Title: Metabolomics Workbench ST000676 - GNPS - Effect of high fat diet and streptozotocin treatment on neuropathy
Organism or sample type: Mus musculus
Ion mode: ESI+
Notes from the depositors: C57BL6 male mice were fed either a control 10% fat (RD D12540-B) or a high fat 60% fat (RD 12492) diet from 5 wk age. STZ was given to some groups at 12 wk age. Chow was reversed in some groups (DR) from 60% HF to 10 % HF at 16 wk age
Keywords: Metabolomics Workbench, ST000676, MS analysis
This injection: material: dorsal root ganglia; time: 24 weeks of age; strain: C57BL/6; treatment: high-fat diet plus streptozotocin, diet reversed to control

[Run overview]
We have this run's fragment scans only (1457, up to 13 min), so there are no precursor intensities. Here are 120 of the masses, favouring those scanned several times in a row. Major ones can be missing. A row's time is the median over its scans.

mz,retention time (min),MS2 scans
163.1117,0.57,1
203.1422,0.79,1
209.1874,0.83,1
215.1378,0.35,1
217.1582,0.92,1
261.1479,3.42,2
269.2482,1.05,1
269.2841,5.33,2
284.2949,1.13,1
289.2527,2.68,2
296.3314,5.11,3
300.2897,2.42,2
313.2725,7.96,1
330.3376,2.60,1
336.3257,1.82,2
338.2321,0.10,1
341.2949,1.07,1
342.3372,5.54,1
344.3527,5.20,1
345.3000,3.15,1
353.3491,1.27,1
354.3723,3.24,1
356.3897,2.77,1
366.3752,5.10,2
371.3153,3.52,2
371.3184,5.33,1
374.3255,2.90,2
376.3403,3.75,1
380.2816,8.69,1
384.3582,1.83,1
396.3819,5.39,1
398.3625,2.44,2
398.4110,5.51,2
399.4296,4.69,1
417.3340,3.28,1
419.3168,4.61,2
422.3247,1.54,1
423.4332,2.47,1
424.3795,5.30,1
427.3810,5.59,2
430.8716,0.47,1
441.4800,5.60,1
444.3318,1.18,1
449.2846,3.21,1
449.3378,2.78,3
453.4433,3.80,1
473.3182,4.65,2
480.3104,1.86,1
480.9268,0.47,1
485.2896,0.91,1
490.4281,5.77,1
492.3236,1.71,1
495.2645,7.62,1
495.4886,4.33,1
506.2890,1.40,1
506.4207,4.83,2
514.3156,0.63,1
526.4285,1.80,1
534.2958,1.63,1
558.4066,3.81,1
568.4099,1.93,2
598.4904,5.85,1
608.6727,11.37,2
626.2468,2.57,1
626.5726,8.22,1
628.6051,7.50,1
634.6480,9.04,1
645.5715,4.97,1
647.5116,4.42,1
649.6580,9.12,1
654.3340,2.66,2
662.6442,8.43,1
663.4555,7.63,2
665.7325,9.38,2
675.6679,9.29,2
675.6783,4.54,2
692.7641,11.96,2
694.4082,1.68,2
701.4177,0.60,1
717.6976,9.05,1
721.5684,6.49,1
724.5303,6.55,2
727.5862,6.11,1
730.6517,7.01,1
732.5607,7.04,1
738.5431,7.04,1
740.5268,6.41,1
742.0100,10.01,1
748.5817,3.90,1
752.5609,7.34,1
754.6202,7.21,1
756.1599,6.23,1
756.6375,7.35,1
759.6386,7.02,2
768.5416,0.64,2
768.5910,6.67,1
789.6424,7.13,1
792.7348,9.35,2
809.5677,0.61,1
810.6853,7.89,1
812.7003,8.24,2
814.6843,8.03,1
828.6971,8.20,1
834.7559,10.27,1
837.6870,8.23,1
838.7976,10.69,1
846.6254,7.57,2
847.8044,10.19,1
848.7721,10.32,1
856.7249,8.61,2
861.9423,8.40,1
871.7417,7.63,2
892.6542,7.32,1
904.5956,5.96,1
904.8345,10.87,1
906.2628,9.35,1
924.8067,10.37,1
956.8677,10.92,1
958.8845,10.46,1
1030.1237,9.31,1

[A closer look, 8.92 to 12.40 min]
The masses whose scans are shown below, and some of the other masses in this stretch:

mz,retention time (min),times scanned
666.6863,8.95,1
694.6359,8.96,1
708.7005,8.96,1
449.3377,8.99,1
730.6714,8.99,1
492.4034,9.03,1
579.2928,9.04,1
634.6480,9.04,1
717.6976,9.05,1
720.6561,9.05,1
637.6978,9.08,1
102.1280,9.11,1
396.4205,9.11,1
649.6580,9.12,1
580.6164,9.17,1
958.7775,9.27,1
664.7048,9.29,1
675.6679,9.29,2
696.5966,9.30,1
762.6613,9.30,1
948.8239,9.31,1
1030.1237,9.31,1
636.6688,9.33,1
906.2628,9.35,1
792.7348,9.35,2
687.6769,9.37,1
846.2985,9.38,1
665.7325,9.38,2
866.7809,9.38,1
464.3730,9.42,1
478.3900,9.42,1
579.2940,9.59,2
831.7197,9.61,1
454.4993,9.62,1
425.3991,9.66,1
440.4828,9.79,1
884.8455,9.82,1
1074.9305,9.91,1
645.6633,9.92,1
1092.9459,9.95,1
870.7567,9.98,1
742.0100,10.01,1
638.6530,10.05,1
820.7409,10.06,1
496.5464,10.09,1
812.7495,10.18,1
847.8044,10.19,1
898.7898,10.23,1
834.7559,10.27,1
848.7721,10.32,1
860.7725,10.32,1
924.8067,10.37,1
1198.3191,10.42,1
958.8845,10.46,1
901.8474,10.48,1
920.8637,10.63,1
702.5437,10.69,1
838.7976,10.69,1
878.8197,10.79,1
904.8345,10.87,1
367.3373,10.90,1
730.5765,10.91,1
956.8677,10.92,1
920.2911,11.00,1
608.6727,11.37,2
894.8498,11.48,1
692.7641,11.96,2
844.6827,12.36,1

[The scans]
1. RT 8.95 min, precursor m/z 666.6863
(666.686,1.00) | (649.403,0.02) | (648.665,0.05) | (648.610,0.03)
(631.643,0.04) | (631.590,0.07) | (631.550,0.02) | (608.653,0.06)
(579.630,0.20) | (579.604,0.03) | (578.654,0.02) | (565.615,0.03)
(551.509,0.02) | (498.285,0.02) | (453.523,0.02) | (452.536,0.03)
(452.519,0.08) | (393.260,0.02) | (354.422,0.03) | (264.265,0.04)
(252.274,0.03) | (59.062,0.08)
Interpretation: Reads as inorganic or metal-containing ion. A better scan would help confirm this. (p = 0.78)

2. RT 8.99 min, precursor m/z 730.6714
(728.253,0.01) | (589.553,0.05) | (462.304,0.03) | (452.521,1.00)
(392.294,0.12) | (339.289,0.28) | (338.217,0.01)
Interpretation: Ranked ion formulas (unconfirmed): C47H88NO4+, score 0.84. Assuming C47H88NO4+: fragments: 589.553 C39H73O3+, 452.521 C31H66N+, 339.289 C21H39O3+.

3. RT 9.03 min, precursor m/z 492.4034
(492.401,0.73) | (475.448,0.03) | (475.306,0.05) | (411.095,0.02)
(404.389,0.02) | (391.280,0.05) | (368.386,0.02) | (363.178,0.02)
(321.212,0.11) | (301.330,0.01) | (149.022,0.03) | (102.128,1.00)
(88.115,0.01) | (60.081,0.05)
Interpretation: Tentative composition C30H54NO4+. A better scan would help confirm this. (p = 0.72).
Fragment ions: 60.081 C3H10N+ | 102.128 C6H16N+ | 492.401 C30H54NO4+ precursor

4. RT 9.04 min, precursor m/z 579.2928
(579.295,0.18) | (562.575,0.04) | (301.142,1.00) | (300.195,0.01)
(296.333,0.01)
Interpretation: The ion is C32H44NaO8+. A better scan would help confirm this. (p = 0.93)

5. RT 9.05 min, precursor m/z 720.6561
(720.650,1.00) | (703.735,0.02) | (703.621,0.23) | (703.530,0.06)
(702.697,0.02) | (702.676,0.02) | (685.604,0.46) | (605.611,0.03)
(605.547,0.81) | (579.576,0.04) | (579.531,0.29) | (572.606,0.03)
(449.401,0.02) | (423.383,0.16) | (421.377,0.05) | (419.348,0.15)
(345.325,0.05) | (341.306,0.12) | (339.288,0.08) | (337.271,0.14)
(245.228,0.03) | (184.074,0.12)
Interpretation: Tentative composition C45H86NO5+.
Fragment ions: 337.271 C21H37O3+ | 339.288 C21H39O3+ | 341.306 C21H41O3+ | 423.383 C27H51O3+ | 579.531 C37H71O4+ loss of C8H15NO | 605.547 C39H73O4+ loss of C6H13NO | 703.621 C45H83O5+ loss of NH3 | 720.650 C45H86NO5+ precursor

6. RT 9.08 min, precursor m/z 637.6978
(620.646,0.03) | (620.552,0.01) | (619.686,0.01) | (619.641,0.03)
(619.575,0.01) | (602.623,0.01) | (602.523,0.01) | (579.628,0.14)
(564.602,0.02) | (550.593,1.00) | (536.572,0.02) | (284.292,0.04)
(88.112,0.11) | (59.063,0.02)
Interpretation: Reads as inorganic or metal-containing ion. (p = 0.80)

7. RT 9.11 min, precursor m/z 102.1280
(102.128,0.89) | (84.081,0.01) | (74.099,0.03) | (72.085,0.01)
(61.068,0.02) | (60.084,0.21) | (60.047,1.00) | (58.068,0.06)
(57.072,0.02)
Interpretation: Tentative composition C6H16N+. Some main peaks are unassigned, so the spectrum may be mixed.

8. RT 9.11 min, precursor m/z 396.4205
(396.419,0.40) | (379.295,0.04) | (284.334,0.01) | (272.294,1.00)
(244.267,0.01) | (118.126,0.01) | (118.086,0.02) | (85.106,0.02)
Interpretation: Tentative composition C26H54NO+. A better scan would help confirm this. (p = 0.73).
Fragment ions: 272.294 C17H38NO+ loss of C9H16 | 396.419 C26H54NO+ precursor

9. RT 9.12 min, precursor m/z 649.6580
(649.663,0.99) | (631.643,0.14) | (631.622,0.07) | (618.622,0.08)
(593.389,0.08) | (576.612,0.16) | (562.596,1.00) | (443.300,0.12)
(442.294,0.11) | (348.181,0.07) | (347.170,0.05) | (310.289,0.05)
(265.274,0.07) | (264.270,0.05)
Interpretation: Reads as inorganic or metal-containing ion. (p = 0.80)

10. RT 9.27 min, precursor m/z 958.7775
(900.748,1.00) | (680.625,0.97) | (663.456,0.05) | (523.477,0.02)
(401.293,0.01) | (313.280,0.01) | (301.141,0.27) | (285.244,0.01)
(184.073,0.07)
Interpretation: Tentative composition C56H105NNaO9+. This ion alone may not settle the call.

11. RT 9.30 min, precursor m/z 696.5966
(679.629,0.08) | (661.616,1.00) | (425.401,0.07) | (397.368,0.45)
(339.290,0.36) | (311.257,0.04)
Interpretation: Tentative composition C45H78NO4+. A better scan would help confirm this.

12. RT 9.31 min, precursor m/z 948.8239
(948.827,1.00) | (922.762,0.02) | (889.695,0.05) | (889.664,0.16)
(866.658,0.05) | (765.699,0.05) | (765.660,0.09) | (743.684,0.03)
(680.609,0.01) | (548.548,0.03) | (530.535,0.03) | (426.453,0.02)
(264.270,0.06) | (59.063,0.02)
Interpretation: Tentative composition C58H110NO8+. This ion alone may not settle the call.

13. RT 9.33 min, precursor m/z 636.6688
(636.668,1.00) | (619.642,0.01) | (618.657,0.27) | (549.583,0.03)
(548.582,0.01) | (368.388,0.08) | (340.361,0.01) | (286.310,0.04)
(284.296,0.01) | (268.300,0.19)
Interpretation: Tentatively N-[(2S,3R)-3-hydroxyoctadecan-2-yl]tetracosanamide, CCCCCCCCCCCCCCCCCCCCCCCC(=O)NC(C)C(O)CCCCCCCCCCCCCCC or a related isomer (C42H85NO2, [M+H]+). (p = 0.53).
Fragment ions: 268.300 C18H38N+ | 286.310 C18H40NO+ | 368.388 C24H50NO+ | 618.657 C42H84NO+ loss of H2O | 636.668 C42H86NO2+ precursor

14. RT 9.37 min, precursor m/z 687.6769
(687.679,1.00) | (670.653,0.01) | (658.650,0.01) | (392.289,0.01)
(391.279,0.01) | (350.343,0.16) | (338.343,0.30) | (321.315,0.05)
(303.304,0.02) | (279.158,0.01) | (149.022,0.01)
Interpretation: Tentative composition C45H87N2O2+. (p = 0.42).
Fragment ions: 303.304 C22H39+ | 321.315 C22H41O+ | 338.343 C22H44NO+ | 350.343 C23H44NO+ | 687.679 C45H87N2O2+ precursor

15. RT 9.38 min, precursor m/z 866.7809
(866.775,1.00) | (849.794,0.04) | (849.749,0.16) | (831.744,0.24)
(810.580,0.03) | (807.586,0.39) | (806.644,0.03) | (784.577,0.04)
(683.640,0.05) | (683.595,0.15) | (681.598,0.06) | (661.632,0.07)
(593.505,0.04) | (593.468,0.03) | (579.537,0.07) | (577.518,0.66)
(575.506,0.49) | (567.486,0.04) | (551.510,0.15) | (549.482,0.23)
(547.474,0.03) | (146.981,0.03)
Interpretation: The ion is C53H104NO7+. A better scan would help confirm this.

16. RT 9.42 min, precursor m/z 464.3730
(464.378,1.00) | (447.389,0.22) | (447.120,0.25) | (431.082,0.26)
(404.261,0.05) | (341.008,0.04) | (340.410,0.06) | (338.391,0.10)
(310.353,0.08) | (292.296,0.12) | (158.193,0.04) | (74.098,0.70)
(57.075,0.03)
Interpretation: Tentative composition C28H50NO4+. A better scan would help confirm this.

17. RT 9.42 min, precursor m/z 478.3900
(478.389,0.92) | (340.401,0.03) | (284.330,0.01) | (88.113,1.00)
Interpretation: Tentative composition C29H52NO4+. (p = 0.90).
Fragment ions: 88.113 C5H14N+ | 478.389 C29H52NO4+ precursor

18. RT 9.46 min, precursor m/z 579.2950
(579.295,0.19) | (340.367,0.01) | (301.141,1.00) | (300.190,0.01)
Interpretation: The ion is C32H44NaO8+. A better scan would help confirm this. (p = 0.92)

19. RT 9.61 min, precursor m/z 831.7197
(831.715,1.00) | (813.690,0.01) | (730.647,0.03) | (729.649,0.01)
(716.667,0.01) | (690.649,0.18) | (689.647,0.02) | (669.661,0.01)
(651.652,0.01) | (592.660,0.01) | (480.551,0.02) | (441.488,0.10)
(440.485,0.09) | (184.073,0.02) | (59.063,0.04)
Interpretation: Tentative composition C51H95N2O6+. This ion alone may not settle the call. (p = 0.59).
Fragment ions: 480.551 C33H70N+ | 651.652 C45H83N2+ loss of C6H12O6 | 716.667 C50H86NO+ | 729.649 C46H85N2O4+ loss of C5H10O2 | 730.647 C50H84NO2+ | 831.715 C51H95N2O6+ precursor

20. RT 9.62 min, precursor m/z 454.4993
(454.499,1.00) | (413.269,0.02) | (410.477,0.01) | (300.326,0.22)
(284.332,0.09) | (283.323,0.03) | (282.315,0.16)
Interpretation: Likely formula C30H64NO ([M]+, ion C30H64NO+). (p = 0.78).
Fragment ions: 282.315 C19H40N+ loss of C11H24O | 284.332 C19H42N+ loss of C11H22O | 300.326 C19H42NO+ loss of C11H22 | 454.499 C30H64NO+ precursor

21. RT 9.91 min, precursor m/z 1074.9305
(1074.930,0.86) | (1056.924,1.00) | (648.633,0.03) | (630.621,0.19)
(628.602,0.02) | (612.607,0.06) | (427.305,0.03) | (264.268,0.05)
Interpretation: Likely formula C66H123NO9 ([M+H]+, ion C66H124NO9+).

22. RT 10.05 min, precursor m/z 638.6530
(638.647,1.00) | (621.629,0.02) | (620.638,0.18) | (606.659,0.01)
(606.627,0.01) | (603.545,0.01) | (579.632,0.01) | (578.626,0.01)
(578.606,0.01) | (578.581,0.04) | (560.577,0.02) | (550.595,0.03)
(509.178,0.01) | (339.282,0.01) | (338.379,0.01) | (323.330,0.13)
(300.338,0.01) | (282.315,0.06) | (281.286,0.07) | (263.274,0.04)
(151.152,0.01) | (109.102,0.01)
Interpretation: Mass differences fit H2O to 620.638. Low-mass fragments fit 109.102 C8H13+.

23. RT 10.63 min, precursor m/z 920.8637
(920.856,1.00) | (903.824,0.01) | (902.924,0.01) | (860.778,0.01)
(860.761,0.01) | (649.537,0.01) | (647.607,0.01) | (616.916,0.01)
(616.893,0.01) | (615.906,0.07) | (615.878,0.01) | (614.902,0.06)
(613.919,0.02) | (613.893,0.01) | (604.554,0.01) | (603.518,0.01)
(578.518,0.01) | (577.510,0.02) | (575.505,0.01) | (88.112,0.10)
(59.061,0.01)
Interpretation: The ion is C58H114NO6+. A better scan would help confirm this.

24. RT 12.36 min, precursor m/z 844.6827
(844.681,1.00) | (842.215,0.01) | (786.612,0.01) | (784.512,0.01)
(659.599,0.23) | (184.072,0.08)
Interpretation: Likely the lipid PC 40:1 (C48H94NO8P, [M+H]+). This ion alone may not settle the call. (p = 0.71).
Fragment ions: 184.072 C5H15NO4P+ | 844.681 C48H95NO8P+ precursor

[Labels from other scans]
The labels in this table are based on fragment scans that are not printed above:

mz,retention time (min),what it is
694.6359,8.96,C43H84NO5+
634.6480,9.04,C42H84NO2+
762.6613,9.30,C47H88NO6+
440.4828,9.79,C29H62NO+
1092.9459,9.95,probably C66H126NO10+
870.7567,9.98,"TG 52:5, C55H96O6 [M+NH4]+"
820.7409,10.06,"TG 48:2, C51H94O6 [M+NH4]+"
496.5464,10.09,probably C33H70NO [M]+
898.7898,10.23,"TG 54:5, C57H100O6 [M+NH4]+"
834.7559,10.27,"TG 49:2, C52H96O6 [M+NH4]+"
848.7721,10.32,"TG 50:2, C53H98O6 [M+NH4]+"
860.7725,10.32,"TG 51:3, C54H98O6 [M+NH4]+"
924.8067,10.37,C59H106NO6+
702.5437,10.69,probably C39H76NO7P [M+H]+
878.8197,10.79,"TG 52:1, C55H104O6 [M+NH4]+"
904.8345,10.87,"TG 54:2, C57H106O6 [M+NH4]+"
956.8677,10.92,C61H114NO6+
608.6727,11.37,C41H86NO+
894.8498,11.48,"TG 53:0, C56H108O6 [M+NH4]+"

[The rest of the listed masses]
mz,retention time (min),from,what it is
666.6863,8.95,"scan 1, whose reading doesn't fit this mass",unlabelled
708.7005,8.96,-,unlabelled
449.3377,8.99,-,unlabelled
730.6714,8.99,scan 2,unlabelled
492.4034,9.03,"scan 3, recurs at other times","tentatively C30H54NO4+ (perhaps background, or a peak's tail)"
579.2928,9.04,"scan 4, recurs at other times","probably C32H44NaO8+ (perhaps background, or a peak's tail)"
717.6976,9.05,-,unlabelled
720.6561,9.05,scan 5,tentatively C45H86NO5+
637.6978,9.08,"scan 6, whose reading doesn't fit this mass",unlabelled
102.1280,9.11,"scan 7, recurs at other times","tentatively C6H16N+ (the spectrum may be mixed) (perhaps background, or a peak's tail)"
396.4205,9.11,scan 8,tentatively C26H54NO+
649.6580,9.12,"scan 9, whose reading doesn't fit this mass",unlabelled
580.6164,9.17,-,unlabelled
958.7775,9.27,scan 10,tentatively C56H105NNaO9+
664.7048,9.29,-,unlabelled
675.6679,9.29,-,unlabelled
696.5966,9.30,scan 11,tentatively C45H78NO4+
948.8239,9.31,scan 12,tentatively C58H110NO8+
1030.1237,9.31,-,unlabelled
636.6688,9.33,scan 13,"tentatively N-[(2S,3R)-3-hydroxyoctadecan-2-yl]tetracosanamide or an isomer, C42H85NO2 [M+H]+"
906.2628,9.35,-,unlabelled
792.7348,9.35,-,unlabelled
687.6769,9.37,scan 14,tentatively C45H87N2O2+
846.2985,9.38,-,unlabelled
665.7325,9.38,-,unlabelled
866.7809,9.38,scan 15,probably C53H104NO7+
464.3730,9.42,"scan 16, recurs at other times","tentatively C28H50NO4+ (perhaps background, or a peak's tail)"
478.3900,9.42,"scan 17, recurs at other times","tentatively C29H52NO4+ (perhaps background, or a peak's tail)"
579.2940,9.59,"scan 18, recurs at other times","probably C32H44NaO8+ (perhaps background, or a peak's tail)"
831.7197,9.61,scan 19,tentatively C51H95N2O6+
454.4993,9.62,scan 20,probably C30H64NO [M]+
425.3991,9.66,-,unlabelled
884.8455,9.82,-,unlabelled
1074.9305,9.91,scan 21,probably C66H123NO9 [M+H]+
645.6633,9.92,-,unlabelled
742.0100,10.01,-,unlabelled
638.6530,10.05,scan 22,unlabelled
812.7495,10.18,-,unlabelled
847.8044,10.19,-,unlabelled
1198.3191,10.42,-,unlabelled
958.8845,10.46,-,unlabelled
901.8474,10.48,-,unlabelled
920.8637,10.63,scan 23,probably C58H114NO6+
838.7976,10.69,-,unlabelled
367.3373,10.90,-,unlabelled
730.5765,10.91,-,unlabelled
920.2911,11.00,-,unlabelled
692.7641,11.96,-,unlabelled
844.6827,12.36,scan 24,"likely PC 40:1, C48H94NO8P [M+H]+"